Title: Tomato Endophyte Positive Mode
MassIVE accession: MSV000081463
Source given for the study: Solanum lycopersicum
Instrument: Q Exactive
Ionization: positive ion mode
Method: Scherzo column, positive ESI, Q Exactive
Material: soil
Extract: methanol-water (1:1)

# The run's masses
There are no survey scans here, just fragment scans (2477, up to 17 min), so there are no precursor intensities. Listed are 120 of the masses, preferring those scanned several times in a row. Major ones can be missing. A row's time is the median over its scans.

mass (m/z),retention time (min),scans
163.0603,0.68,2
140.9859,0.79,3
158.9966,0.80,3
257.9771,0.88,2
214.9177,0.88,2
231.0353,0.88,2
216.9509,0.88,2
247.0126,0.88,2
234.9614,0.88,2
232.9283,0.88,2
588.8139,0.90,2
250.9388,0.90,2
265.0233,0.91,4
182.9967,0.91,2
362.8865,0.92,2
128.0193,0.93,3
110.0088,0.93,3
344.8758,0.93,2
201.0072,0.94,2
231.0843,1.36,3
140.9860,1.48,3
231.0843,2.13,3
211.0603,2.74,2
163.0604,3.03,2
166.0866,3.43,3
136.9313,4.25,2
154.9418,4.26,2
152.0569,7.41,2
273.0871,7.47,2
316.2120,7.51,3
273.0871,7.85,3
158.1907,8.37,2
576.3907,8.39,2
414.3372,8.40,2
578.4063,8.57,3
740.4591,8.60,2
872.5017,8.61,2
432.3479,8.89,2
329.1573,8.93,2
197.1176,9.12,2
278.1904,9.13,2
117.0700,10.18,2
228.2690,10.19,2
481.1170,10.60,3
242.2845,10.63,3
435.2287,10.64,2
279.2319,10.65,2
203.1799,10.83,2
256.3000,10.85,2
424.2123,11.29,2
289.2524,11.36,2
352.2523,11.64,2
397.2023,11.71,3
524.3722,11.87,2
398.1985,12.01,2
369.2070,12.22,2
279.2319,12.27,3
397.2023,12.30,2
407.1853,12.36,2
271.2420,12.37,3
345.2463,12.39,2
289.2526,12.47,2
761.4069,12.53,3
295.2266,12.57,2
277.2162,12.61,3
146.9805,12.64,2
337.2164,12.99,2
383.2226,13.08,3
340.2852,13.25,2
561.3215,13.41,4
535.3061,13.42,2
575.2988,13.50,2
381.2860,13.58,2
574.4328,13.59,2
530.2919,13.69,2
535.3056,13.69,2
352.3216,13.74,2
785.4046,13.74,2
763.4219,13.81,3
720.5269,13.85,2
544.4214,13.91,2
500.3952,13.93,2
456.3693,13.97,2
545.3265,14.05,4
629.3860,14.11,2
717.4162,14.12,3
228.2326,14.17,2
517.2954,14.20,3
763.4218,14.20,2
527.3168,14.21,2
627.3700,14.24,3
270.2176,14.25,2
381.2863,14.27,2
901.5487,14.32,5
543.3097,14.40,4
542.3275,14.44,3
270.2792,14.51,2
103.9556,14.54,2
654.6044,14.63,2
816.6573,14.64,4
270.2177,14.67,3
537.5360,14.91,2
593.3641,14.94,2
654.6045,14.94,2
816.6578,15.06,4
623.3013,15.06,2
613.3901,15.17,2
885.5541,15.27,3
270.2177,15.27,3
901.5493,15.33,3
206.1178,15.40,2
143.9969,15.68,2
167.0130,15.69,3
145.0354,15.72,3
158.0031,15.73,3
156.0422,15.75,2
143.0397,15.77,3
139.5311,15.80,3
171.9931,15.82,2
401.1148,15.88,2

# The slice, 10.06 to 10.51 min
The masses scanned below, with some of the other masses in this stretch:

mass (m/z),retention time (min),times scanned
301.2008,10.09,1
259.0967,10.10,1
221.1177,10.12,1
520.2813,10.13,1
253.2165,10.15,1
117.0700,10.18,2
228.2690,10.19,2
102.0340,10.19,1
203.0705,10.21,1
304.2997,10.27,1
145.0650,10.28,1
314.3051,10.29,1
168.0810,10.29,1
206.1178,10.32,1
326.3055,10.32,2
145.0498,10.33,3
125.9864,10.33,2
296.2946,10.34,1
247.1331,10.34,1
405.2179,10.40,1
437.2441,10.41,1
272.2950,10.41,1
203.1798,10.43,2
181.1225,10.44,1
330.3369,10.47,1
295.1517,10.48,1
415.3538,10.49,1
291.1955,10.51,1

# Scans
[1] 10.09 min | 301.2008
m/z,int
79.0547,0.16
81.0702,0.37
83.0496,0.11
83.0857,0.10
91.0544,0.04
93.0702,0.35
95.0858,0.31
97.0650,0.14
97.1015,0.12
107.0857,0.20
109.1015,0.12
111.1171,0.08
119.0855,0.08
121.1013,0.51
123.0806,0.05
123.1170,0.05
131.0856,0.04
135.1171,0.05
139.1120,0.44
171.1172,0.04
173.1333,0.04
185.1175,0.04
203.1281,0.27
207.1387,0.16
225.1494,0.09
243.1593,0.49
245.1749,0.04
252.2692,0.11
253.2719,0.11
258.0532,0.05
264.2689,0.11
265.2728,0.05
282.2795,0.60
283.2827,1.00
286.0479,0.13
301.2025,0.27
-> Fragments with one fitting formula: 139.1120 C9H15O+, 135.1171 C10H15+, 121.1013 C9H13+, 111.1171 C8H15+, 109.1015 C8H13+, 107.0857 C8H11+, 97.1015 C7H13+, 97.0650 C6H9O+, 95.0858 C7H11+, 93.0702 C7H9+, 83.0857 C6H11+, 83.0496 C5H7O+, 81.0702 C6H9+, 79.0547 C6H7+.

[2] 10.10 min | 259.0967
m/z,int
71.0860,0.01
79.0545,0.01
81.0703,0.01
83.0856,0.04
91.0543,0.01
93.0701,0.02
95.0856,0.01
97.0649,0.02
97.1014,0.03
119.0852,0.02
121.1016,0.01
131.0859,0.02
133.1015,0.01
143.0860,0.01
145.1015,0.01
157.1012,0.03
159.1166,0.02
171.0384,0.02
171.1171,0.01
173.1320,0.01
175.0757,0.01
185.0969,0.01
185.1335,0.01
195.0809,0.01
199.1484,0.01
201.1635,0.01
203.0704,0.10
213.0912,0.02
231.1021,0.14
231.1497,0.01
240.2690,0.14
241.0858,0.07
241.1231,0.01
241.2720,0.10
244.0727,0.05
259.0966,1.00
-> Ion C15H15O4+, likely [M+H]+ of C15H14O4; structure open. (p = 0.82).
Candidates for C15H14O4 [M+H]+, with the chance of each:
  Thespesone, CC1=C(O)c2c(c(C)cc3c2C(C)CO3)C(=O)C1=O, p=0.40
  CC1=C2OCC(C)c3c(O)cc(C)c(c32)C(=O)C1=O, p=0.10
  8-hydroxy-2,2,4,7-tetramethylnaphtho[1,2-b]oxete-5,6-dione, CC1=C(O)c2c3c(cc(C)c2C(=O)C1=O)C(C)(C)O3, p=0.07
  8-hydroxy-1,1,4,7-tetramethylnaphtho[6,5-b]oxete-5,6-dione, CC1=C(O)c2c(c(C)cc3c2C(C)(C)O3)C(=O)C1=O, p=0.06
  CC1=C2OCC(C)c3cc(O)c(C)c(c32)C(=O)C1=O, p=0.06
  other, p=0.31
Peaks:
  259.0966 C15H15O4+ (precursor)
  244.0727 C14H12O4+•
  241.0858 C15H13O3+ loss of H2O
  231.1021 C14H15O3+ loss of CO
  213.0912 C14H13O2+ loss of CH2O2
  203.0704 C12H11O3+ loss of C3H4O
  195.0809 C14H11O+ loss of CH2O2 + H2O
  185.0969 C13H13O+ loss of C2H2O3
  175.0757 C11H11O2+ loss of C4H4O2
  171.1171 C13H15+ loss of C2O4
  159.1166 C12H15+ loss of C3O4
  157.1012 C12H13+
  145.1015 C11H13+
  143.0860 C11H11+
  131.0859 C10H11+
  119.0852 C9H11+
  97.0649 C6H9O+
  95.0856 C7H11+
  93.0701 C7H9+
  91.0543 C7H7+
  81.0703 C6H9+
  79.0545 C6H7+

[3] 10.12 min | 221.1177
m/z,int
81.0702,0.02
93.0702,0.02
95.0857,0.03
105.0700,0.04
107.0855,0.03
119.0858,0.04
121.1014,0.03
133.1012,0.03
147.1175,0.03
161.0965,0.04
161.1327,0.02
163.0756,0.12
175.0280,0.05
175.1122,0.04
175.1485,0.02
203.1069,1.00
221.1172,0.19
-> Ion C13H17O3+, likely [M+H]+ of C13H16O3; structure open. (p = 0.89).
Peaks:
  221.1172 C13H17O3+ (precursor)
  203.1069 C13H15O2+ loss of H2O
  163.0756 C10H11O2+ loss of C3H6O
  161.0965 C11H13O+ loss of C2H4O2
  119.0858 C9H11+

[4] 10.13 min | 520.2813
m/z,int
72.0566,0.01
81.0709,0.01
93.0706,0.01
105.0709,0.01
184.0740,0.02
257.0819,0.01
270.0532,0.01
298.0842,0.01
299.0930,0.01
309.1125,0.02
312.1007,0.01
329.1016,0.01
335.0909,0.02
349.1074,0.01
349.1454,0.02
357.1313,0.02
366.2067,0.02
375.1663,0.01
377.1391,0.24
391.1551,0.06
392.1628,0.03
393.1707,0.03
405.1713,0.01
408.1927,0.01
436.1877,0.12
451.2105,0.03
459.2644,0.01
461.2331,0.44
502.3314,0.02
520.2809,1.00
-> Tentative formulas, best first: C30H38N3O5+ 0.15.

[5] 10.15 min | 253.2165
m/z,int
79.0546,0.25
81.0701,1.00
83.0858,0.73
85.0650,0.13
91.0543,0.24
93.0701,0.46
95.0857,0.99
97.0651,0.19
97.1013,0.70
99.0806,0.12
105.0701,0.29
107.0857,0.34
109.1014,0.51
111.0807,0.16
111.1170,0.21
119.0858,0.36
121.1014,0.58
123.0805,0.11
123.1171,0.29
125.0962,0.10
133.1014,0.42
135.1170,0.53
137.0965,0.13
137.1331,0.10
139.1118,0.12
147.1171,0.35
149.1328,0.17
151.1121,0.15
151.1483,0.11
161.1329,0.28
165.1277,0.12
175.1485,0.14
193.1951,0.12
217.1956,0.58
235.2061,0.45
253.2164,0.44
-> Ion formula C16H29O2+; adduct and structure open. (p = 1.00).
Peaks:
  253.2164 C16H29O2+ (precursor)
  235.2061 C16H27O+ loss of H2O
  217.1956 C16H25+ loss of 2 H2O
  193.1951 C14H25+ loss of C2H4O2
  175.1485 C13H19+
  165.1277 C11H17O+ loss of C5H12O
  151.1483 C11H19+
  151.1121 C10H15O+
  149.1328 C11H17+
  139.1118 C9H15O+
  137.1331 C10H17+
  137.0965 C9H13O+
  135.1170 C10H15+
  133.1014 C10H13+
  125.0962 C8H13O+
  123.1171 C9H15+
  123.0805 C8H11O+
  121.1014 C9H13+
  119.0858 C9H11+
  111.1170 C8H15+
  111.0807 C7H11O+
  109.1014 C8H13+
  107.0857 C8H11+
  105.0701 C8H9+
  99.0806 C6H11O+
  97.1013 C7H13+
  97.0651 C6H9O+
  95.0857 C7H11+
  93.0701 C7H9+
  91.0543 C7H7+
  85.0650 C5H9O+
  83.0858 C6H11+
  81.0701 C6H9+
  79.0546 C6H7+

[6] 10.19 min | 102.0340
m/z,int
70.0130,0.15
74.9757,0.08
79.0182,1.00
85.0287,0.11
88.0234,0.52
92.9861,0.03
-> Unassigned.

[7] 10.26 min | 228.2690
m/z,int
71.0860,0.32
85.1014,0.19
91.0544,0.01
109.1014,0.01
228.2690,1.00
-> Ion formula C15H34N+; adduct and structure open. (p = 1.00).
Peaks:
  228.2690 C15H34N+ (precursor)
  85.1014 C6H13+
  71.0860 C5H11+

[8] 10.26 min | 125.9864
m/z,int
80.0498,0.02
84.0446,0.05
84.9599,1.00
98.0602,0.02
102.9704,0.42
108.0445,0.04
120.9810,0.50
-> Likely calcium adduct ion: CaC3H4NO2+. (p = 0.65)

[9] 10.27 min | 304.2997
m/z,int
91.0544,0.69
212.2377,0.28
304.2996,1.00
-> [M]+ of C21H38N: Benzododecinium, CCCCCCCCCCCC[N+](C)(C)Cc1ccccc1, or an isomer much like it. (p = 0.97).
Peaks:
  304.2996 C21H38N+ (precursor)
  212.2377 C14H30N+ loss of C7H8
  91.0544 C7H7+

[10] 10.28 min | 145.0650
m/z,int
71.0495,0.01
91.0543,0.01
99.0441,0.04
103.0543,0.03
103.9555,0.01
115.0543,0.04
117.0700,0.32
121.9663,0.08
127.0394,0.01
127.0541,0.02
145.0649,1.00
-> Ion formula C10H9O+; adduct and structure open. (p = 1.00).
Peaks:
  145.0649 C10H9O+ (precursor)
  127.0541 C10H7+ loss of H2O
  117.0700 C9H9+ loss of CO
  115.0543 C9H7+ loss of CH2O
  103.0543 C8H7+ loss of C2H2O

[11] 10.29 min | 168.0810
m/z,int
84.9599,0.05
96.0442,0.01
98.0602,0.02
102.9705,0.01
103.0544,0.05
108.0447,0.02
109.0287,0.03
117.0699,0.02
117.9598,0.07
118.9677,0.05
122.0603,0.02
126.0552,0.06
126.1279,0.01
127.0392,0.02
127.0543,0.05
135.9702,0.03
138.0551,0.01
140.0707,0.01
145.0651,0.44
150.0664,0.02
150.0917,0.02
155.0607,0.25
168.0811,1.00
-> Ion formula probably C12H10N+. This ion alone may not settle the call.

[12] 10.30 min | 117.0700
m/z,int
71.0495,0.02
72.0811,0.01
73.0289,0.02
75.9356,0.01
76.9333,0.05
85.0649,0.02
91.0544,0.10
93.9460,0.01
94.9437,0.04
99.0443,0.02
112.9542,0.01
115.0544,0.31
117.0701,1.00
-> Ion formula C9H9+; adduct and structure open.

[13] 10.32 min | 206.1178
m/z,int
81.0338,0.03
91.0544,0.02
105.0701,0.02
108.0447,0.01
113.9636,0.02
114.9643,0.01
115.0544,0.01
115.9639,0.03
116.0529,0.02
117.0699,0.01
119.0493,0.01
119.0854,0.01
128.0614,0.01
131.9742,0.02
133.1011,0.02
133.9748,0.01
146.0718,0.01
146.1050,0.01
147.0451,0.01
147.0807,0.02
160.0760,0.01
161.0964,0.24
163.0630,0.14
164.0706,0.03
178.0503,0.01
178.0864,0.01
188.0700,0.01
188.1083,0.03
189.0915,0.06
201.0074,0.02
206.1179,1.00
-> Ion formula C12H16NO2+; adduct and structure open. (p = 1.00).
Peaks:
  206.1179 C12H16NO2+ (precursor)
  189.0915 C12H13O2+ loss of NH3
  188.1083 C12H14NO+ loss of H2O
  164.0706 C9H10NO2+ loss of C3H6
  163.0630 C9H9NO2+•
  161.0964 C11H13O+ loss of CH3NO
  147.0807 C10H11O+ loss of C2H5NO
  133.1011 C10H13+ loss of C2H3NO2
  119.0493 C8H7O+ loss of C4H9NO
  105.0701 C8H9+
  91.0544 C7H7+
  81.0338 C5H5O+

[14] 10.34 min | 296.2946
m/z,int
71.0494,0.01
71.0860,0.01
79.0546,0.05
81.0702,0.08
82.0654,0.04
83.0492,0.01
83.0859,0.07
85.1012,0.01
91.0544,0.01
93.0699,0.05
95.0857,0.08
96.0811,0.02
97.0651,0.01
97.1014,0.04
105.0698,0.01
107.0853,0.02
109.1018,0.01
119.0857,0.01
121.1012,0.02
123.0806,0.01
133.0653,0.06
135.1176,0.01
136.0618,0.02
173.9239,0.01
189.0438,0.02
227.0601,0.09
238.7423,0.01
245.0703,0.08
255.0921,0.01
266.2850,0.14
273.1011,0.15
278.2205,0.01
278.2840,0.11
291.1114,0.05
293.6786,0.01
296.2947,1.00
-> Ion formula C19H38NO+; adduct and structure open. (p = 0.92).
Peaks:
  296.2947 C19H38NO+ (precursor)
  278.2840 C19H36N+ loss of H2O
  266.2850 C18H36N+ loss of CH2O
  135.1176 C10H15+
  123.0806 C8H11O+
  121.1012 C9H13+
  119.0857 C9H11+
  109.1018 C8H13+
  107.0853 C8H11+
  105.0698 C8H9+
  97.1014 C7H13+
  97.0651 C6H9O+
  96.0811 C6H10N+
  95.0857 C7H11+
  93.0699 C7H9+
  91.0544 C7H7+
  85.1012 C6H13+
  83.0859 C6H11+
  83.0492 C5H7O+
  82.0654 C5H8N+
  81.0702 C6H9+
  79.0546 C6H7+
  71.0860 C5H11+
  71.0494 C4H7O+

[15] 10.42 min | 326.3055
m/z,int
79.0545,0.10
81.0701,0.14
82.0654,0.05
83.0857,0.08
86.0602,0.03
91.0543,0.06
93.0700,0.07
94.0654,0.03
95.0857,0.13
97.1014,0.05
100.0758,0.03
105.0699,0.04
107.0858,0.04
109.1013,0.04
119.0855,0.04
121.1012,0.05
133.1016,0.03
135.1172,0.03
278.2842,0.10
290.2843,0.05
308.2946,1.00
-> A weak lead: SPB 20:2;O2, C20H39NO2, [M+H]+. (p = 0.76).
Peaks:
  308.2946 C20H38NO+ loss of H2O
  290.2843 C20H36N+ loss of 2 H2O
  278.2842 C19H36N+ loss of CH4O2
  121.1012 C9H13+
  109.1013 C8H13+
  107.0858 C8H11+
  105.0699 C8H9+
  97.1014 C7H13+
  95.0857 C7H11+
  93.0700 C7H9+
  91.0543 C7H7+
  83.0857 C6H11+
  82.0654 C5H8N+
  81.0701 C6H9+
  79.0545 C6H7+

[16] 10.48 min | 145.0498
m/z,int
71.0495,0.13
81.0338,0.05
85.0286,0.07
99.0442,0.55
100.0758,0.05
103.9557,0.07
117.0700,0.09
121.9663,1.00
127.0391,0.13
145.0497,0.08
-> Ion formula C6H9O4+; adduct and structure open. Much of the strong signal is not assigned to this ion.

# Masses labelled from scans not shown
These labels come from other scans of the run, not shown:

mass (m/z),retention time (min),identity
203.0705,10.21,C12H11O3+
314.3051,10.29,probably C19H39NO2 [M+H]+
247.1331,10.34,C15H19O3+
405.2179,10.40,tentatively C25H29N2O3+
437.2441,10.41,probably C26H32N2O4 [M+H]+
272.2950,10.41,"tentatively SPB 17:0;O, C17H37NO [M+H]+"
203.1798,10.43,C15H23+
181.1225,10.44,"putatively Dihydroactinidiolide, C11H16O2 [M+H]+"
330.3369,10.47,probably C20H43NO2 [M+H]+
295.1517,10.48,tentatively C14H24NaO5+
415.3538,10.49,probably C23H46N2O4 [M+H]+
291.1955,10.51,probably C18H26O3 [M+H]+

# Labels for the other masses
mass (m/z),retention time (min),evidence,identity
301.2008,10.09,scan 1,no label
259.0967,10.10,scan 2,probably C15H14O4 [M+H]+
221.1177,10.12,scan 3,probably C13H16O3 [M+H]+
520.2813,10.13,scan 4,no label
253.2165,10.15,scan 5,C16H29O2+
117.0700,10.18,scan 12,probably C9H9+
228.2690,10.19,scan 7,C15H34N+
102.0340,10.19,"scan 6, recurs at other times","no label (perhaps background, or a peak's tail)"
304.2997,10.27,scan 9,"Benzododecinium or an isomer, C21H38N [M]+, usually a lab contaminant"
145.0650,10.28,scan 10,C10H9O+
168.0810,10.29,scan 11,tentatively C12H10N+
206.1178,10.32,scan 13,C12H16NO2+
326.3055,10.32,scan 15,"tentatively SPB 20:2;O2, C20H39NO2 [M+H]+"
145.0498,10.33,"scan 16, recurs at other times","probably C6H9O4+ (the spectrum may be mixed) (perhaps background, or a peak's tail)"
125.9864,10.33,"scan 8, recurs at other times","probably a calcium adduct ion (perhaps background, or a peak's tail)"
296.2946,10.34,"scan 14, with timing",probably [M+H-H2O]+ of the molecule that gives 314.3051 (C19H39NO2)

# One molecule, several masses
- At 10.29 min, 2 masses probably come from one molecule, C19H39NO2: 314.3051 [M+H]+ and 296.2946 [M+H-H2O]+.